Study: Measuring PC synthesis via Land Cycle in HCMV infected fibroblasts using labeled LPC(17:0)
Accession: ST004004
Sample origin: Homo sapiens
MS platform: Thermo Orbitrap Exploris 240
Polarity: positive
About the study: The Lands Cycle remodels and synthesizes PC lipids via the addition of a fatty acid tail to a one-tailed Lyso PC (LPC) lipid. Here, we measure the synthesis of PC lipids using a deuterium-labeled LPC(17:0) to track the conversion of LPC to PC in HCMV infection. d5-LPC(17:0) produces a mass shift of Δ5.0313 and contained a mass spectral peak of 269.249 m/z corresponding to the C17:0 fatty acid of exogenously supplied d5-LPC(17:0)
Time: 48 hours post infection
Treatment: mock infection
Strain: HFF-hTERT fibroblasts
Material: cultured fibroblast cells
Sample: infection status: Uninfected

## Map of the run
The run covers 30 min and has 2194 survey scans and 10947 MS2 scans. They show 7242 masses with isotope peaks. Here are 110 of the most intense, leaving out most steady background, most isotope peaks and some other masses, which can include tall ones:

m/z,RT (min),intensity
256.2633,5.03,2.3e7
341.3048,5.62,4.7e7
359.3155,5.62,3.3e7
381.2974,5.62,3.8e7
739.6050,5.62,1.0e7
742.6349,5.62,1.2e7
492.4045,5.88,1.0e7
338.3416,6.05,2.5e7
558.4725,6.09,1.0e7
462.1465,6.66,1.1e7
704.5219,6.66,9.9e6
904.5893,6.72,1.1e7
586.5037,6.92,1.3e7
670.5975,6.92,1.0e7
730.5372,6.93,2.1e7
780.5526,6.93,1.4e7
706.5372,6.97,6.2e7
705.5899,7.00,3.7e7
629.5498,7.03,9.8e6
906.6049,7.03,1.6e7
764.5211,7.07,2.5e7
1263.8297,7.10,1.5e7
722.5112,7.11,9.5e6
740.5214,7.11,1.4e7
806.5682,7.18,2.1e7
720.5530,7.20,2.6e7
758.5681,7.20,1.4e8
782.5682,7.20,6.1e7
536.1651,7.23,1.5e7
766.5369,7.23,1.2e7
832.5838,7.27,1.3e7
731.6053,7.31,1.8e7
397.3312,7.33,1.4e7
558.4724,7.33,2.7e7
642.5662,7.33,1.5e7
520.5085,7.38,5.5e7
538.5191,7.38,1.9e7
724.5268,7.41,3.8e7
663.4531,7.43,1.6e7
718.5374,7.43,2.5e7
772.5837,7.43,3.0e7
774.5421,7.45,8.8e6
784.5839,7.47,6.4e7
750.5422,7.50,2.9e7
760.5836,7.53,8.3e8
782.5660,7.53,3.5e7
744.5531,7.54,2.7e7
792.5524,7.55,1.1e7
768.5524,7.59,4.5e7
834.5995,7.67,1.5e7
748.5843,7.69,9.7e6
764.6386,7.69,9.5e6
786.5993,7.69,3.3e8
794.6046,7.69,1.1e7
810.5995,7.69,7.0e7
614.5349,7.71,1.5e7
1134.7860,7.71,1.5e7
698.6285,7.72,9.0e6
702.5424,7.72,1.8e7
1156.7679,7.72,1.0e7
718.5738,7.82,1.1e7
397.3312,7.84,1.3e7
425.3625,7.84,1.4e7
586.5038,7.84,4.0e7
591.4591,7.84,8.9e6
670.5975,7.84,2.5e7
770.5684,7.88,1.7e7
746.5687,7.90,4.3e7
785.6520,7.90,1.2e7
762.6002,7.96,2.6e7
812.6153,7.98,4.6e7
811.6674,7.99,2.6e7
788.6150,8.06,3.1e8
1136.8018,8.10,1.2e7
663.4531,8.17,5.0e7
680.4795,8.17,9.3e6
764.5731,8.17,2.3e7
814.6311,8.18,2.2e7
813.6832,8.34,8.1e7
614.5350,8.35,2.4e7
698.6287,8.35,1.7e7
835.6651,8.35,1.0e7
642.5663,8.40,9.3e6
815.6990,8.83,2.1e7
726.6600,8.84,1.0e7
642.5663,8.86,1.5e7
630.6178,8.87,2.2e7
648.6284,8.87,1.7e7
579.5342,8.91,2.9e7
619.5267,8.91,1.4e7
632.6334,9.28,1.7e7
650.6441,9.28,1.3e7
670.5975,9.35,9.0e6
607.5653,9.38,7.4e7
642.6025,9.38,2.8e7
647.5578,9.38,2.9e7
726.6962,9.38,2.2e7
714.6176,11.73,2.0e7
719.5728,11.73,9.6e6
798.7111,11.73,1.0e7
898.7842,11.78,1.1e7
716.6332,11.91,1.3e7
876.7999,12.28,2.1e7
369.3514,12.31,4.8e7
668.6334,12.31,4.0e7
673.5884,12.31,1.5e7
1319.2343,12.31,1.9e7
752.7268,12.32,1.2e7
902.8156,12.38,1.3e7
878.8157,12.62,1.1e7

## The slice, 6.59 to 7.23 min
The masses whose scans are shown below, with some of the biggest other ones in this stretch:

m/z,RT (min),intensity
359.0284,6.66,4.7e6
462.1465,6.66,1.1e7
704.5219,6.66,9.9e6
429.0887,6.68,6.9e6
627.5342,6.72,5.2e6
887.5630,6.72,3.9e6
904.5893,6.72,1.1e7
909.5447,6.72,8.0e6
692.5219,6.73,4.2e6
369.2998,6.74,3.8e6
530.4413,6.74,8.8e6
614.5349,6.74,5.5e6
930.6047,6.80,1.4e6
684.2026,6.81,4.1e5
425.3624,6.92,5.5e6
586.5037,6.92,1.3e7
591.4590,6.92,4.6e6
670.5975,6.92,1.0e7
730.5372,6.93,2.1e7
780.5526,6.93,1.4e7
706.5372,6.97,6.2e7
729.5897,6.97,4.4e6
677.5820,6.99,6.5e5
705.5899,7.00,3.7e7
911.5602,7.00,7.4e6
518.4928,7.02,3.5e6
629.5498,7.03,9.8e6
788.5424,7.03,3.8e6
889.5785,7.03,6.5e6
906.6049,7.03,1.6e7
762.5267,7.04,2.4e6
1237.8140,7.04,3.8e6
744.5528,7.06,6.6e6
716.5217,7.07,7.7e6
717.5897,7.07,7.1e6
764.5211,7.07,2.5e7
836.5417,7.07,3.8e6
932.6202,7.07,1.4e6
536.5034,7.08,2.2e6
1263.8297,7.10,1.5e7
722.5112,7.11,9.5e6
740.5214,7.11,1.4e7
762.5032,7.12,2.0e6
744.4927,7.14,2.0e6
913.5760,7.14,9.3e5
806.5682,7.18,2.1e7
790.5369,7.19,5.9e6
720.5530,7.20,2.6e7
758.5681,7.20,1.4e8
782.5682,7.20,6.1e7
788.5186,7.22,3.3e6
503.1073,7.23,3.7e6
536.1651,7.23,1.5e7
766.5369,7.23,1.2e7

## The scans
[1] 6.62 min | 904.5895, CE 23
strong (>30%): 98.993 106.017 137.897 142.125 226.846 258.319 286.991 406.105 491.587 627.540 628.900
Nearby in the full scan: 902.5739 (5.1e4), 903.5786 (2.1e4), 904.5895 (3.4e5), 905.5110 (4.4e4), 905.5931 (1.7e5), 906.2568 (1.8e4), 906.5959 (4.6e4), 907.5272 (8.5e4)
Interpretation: Ion formula probably C47H87NO13P+.

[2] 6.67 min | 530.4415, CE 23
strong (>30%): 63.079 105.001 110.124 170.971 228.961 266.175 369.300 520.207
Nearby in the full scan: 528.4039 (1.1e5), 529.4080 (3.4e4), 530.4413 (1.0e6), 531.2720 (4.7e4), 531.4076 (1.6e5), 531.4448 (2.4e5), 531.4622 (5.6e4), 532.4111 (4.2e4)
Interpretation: Ion formula probably C30H60NO6+. This scan alone may not settle the call. Much of the strong signal is not assigned to this ion.

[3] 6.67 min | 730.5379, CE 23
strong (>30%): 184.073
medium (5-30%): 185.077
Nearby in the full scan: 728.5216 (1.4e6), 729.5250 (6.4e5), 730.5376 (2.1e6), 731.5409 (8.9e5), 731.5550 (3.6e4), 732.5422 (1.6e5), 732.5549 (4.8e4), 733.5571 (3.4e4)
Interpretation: Ion C40H77NO8P+, likely [M+H]+ of C40H76NO8P; structure open. Likely class: Glycerophospholipids.
Peak assignments:
  184.073 C5H15NO4P+

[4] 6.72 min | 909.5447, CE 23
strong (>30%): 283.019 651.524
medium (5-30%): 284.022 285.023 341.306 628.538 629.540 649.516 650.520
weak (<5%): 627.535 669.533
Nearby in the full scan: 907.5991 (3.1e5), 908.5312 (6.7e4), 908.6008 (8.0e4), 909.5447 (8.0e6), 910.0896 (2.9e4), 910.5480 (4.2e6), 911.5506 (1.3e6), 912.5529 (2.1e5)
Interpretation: Elutes with scan 1, and together they fit one molecule, C47H83O13P, as [M+NH4]+ there and [M+Na]+ here. A weak lead: PI 38:4, C47H83O13P, [M+Na]+.
Peak assignments:
  283.019 C6H13NaO9P+
  341.306 C21H41O3+
  627.535 C41H71O4+

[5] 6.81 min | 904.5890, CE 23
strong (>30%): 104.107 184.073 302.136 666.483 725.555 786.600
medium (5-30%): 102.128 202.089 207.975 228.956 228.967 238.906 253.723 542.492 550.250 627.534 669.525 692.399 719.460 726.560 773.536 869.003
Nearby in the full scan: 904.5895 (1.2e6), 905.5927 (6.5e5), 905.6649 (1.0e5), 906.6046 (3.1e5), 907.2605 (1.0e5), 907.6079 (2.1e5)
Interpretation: Elutes with scan 4, and the two masses fit one molecule, C47H83O13P, as [M+Na]+ there and [M+NH4]+ here. So this ion is probably C47H87NO13P+.
Peak assignments:
  184.073 C5H15NO4P+
  302.136 C10H25NO7P+
  542.492 C36H64NO2+
  627.534 C41H71O4+
  725.555 C42H77O9+
  773.536 C45H76NO7P+•
  786.600 C44H85NO8P+

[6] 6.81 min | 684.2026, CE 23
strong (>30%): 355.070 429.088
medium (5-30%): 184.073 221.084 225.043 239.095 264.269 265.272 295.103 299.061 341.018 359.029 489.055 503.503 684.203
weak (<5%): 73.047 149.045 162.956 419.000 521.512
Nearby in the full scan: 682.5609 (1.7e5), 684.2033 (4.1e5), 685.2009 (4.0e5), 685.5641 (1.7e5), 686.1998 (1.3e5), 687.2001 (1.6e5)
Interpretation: Reads as siloxane background ion.

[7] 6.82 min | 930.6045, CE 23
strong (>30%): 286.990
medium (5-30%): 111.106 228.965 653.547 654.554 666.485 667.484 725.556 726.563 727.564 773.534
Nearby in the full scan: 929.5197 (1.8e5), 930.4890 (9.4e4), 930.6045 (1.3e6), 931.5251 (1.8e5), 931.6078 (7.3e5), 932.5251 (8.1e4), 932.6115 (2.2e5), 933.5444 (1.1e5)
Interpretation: Likely the lipid PI 40:5 (C49H85O13P, [M+NH4]+). This ion alone may not settle the call.
Peak assignments:
  653.547 C36H78O7P+
  666.485 C38H69NO6P+
  725.556 C42H77O9+
  726.563 C38H81NO9P+
  727.564 C42H80O7P+
  773.534 C42H78O10P+

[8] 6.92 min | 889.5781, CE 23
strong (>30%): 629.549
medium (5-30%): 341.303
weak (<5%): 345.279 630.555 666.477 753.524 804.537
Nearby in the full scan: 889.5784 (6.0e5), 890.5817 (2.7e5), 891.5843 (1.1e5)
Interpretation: Lipid PI 38:3 (C47H85O13P, [M+H]+); chains and positions are not fixed.
Peak assignments:
  345.279 C23H37O2+
  629.549 C41H73O4+
  753.524 C46H74O6P+

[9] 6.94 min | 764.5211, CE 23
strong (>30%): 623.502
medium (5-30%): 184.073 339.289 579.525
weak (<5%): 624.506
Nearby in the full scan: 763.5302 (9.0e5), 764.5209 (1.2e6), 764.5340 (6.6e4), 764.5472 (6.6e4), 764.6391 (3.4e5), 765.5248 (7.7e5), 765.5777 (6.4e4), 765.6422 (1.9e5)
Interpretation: Composition C43H75NO8P+; not identified further. Likely class: Glycerophospholipids.
Peak assignments:
  184.073 C5H15NO4P+
  339.289 C21H39O3+
  623.502 C41H67O4+

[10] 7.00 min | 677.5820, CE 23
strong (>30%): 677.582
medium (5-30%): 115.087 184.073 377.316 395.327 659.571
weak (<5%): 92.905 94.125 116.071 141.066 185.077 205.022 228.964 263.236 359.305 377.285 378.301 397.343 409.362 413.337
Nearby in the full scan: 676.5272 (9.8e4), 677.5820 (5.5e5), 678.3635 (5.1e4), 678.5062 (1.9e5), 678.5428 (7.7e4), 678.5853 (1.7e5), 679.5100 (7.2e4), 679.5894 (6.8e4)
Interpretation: Precursor loses H2O to 659.571. No confident formula. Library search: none.

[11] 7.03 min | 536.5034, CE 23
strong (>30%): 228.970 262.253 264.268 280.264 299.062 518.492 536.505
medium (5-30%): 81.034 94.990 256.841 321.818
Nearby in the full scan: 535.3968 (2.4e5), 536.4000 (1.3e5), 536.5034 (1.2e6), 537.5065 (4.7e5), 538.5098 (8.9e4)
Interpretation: Ion C34H66NO3+, likely [M+H]+ of C34H65NO3; structure open. Likely class: Sphingolipids.
Peak assignments:
  81.034 C5H5O+
  262.253 C18H32N+
  264.268 C18H34N+
  280.264 C18H34NO+
  518.492 C34H64NO2+
  536.505 C34H66NO3+ precursor

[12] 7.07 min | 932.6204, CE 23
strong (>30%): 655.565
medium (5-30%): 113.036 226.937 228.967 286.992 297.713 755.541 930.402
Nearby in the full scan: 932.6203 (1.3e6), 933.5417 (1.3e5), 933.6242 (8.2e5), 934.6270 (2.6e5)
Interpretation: Level 3: PI 40:4 | C49H87O13P | [M+NH4]+.
Peak assignments:
  113.036 C2H10O3P+
  655.565 C43H75O4+
  755.541 C39H80O11P+

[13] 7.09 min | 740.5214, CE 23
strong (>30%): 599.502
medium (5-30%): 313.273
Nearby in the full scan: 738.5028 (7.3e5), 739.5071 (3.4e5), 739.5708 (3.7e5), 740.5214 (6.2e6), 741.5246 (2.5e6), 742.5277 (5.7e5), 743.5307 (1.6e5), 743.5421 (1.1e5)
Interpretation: Lipid: PE 36:4 (C41H74NO8P, [M+H]+).
Peak assignments:
  313.273 C19H37O3+
  599.502 C39H67O4+

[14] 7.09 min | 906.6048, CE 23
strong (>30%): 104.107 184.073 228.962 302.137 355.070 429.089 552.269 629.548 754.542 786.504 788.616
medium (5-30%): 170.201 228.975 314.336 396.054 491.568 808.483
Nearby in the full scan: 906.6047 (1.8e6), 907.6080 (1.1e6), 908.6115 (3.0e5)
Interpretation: Elutes with scan 8, and the two masses fit one molecule, C47H85O13P, as [M+H]+ there and [M+NH4]+ here. The ion is then C47H89NO13P+.
Peak assignments:
  184.073 C5H15NO4P+
  228.975 C4H6O9P+
  302.137 C10H25NO7P+
  552.269 C25H45O11P+•
  629.548 C41H73O4+
  786.504 C42H75O11P+•
  788.616 C44H87NO8P+

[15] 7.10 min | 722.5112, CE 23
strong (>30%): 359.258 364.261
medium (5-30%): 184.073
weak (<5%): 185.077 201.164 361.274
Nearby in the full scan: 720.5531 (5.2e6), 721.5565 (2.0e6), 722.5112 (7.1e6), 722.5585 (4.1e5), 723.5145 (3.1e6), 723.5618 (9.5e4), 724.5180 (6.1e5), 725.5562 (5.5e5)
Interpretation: Composition C41H73NO7P+; not identified further. Likely class: Glycerophospholipids.
Peak assignments:
  184.073 C5H15NO4P+
  359.258 C23H35O3+
  364.261 C18H39NO4P+

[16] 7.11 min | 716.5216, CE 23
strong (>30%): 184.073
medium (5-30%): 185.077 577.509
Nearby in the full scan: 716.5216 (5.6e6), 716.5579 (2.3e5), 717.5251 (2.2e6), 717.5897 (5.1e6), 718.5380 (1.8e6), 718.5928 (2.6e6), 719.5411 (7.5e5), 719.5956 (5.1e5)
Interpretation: Ion formula probably C39H75NO8P+.
Peak assignments:
  184.073 C5H15NO4P+

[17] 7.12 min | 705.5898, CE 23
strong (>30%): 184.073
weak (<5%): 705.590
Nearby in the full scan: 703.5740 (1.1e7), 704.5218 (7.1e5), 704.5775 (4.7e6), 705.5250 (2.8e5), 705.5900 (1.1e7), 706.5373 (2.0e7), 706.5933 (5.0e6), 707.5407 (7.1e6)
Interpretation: Composition C39H82N2O6P+; not identified further. Likely class: Sphingolipids.
Peak assignments:
  184.073 C5H15NO4P+
  705.590 C39H82N2O6P+ precursor

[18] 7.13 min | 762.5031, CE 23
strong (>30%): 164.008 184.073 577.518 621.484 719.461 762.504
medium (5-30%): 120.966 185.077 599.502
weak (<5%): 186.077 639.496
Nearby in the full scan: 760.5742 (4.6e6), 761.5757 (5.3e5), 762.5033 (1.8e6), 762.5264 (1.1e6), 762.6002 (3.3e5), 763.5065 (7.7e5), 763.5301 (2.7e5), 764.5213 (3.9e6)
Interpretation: Elutes with scan 13, and together they fit one molecule, C41H74NO8P, as [M+H]+ there and [M+Na]+ here. So this ion is probably C41H74NNaO8P+.
Peak assignments:
  164.008 C2H8NNaO4P+
  621.484 C39H66NaO4+
  719.461 C39H69NaO8P+
  762.504 C41H74NNaO8P+ precursor

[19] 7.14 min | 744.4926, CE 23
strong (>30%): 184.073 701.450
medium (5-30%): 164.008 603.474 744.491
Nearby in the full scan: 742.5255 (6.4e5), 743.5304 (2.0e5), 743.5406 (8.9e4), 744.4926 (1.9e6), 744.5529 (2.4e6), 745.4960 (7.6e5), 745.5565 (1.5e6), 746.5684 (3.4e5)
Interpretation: Composition C41H72NNaO7P+; not identified further. Likely class: Glycerophospholipids.
Peak assignments:
  164.008 C2H8NNaO4P+
  603.474 C39H64NaO3+
  701.450 C39H67NaO7P+
  744.491 C41H72NNaO7P+ precursor

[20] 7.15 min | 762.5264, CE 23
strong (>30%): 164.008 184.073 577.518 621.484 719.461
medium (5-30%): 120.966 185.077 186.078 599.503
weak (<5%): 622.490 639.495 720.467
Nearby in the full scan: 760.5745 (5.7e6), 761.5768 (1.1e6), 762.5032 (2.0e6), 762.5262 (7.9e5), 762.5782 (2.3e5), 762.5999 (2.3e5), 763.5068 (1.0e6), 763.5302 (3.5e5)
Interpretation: Likely the lipid PS 34:1 (C40H76NO10P, [M+H]+). This scan alone may not settle the call. The spectrum may be mixed.
Peak assignments:
  184.073 C5H15NO4P+
  577.518 C37H69O4+
  599.503 C39H67O4+
  621.484 C34H70O7P+
  639.495 C34H72O8P+

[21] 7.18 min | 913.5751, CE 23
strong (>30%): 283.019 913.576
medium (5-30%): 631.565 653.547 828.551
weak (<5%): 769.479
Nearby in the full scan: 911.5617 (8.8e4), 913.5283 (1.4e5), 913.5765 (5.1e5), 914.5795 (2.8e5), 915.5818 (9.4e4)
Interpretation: A weak lead: PI 38:2, C47H87O13P, [M+Na]+. This ion alone may not settle the call.
Peak assignments:
  283.019 C6H13NaO9P+
  913.576 C47H87NaO13P+ precursor

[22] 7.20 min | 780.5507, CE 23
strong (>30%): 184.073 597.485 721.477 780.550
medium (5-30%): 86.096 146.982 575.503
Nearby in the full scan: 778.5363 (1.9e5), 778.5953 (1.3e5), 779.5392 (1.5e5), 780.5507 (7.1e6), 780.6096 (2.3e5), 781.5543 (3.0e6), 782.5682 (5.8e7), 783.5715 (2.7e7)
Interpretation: Ion C42H80NNaO8P+, likely [M+Na]+ of C42H80NO8P; structure open. Likely class: Glycerophospholipids.
Peak assignments:
  86.096 C5H12N+
  146.982 C2H5NaO4P+
  575.503 C37H67O4+
  721.477 C39H71NaO8P+
  780.550 C42H80NNaO8P+ precursor

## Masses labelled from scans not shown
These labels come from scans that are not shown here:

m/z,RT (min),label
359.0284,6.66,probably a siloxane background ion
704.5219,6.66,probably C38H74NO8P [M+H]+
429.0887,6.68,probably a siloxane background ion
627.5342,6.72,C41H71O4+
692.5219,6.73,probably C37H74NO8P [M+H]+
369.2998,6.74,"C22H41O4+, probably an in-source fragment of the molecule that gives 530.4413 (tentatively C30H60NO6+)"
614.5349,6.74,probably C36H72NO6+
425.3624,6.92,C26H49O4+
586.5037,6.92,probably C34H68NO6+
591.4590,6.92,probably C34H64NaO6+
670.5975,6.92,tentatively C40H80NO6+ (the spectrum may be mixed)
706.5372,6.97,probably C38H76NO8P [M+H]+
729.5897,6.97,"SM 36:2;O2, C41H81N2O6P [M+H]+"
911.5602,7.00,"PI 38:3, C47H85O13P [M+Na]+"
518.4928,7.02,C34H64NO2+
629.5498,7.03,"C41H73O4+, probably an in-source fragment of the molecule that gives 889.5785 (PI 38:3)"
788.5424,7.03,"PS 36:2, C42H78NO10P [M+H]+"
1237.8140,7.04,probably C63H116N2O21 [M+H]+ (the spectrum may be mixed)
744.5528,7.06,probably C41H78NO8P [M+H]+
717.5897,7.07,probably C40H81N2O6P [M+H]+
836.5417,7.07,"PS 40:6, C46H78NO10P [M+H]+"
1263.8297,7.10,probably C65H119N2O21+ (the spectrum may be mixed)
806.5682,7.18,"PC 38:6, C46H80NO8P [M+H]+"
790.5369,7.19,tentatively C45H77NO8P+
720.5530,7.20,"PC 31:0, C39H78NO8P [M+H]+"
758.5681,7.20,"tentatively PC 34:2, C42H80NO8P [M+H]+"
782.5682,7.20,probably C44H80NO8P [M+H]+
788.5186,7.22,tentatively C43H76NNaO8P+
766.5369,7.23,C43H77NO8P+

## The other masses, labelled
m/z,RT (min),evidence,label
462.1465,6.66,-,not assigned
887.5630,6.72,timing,probably [M+H]+ of the molecule that gives 909.5447 (tentatively PI 38:4)
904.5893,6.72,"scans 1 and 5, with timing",probably [M+NH4]+ of the molecule that gives 909.5447 (tentatively PI 38:4)
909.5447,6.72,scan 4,"tentatively PI 38:4, C47H83O13P [M+Na]+"
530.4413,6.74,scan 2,tentatively C30H60NO6+ (the spectrum may be mixed)
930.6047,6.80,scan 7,"likely PI 40:5, C49H85O13P [M+NH4]+"
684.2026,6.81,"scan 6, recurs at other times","probably a siloxane background ion (perhaps background, or a peak's tail)"
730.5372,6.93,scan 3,probably C40H76NO8P [M+H]+
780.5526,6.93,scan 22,probably C42H80NO8P [M+Na]+
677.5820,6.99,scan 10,not assigned
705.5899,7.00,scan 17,C39H82N2O6P+
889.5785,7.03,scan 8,"PI 38:3, C47H85O13P [M+H]+"
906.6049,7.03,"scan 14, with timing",probably [M+NH4]+ of the molecule that gives 889.5785 (PI 38:3)
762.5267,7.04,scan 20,"likely PS 34:1, C40H76NO10P [M+H]+ (the spectrum may be mixed)"
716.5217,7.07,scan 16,tentatively C39H75NO8P+
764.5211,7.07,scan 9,C43H75NO8P+
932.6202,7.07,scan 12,"PI 40:4, C49H87O13P [M+NH4]+"
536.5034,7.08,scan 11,probably C34H65NO3 [M+H]+
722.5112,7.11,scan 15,C41H73NO7P+
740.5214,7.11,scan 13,"PE 36:4, C41H74NO8P [M+H]+"
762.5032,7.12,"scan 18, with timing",probably [M+Na]+ of the molecule that gives 740.5214 (PE 36:4)
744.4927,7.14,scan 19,C41H72NNaO7P+
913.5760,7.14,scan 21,"tentatively PI 38:2, C47H87O13P [M+Na]+"
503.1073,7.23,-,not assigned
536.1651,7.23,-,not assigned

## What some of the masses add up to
- At 6.72 min, 3 masses probably come from one molecule, tentatively PI 38:4 (C47H83O13P): 909.5447 [M+Na]+, 887.5630 [M+H]+ and 904.5893 [M+NH4]+.
- At 7.03 min, 3 masses probably come from one molecule, PI 38:3 (C47H85O13P): 889.5785 [M+H]+, 906.6049 [M+NH4]+ and 629.5498 fragment.
- At 7.11 min, 2 masses probably come from one molecule, PE 36:4 (C41H74NO8P): 740.5214 [M+H]+ and 762.5032 [M+Na]+.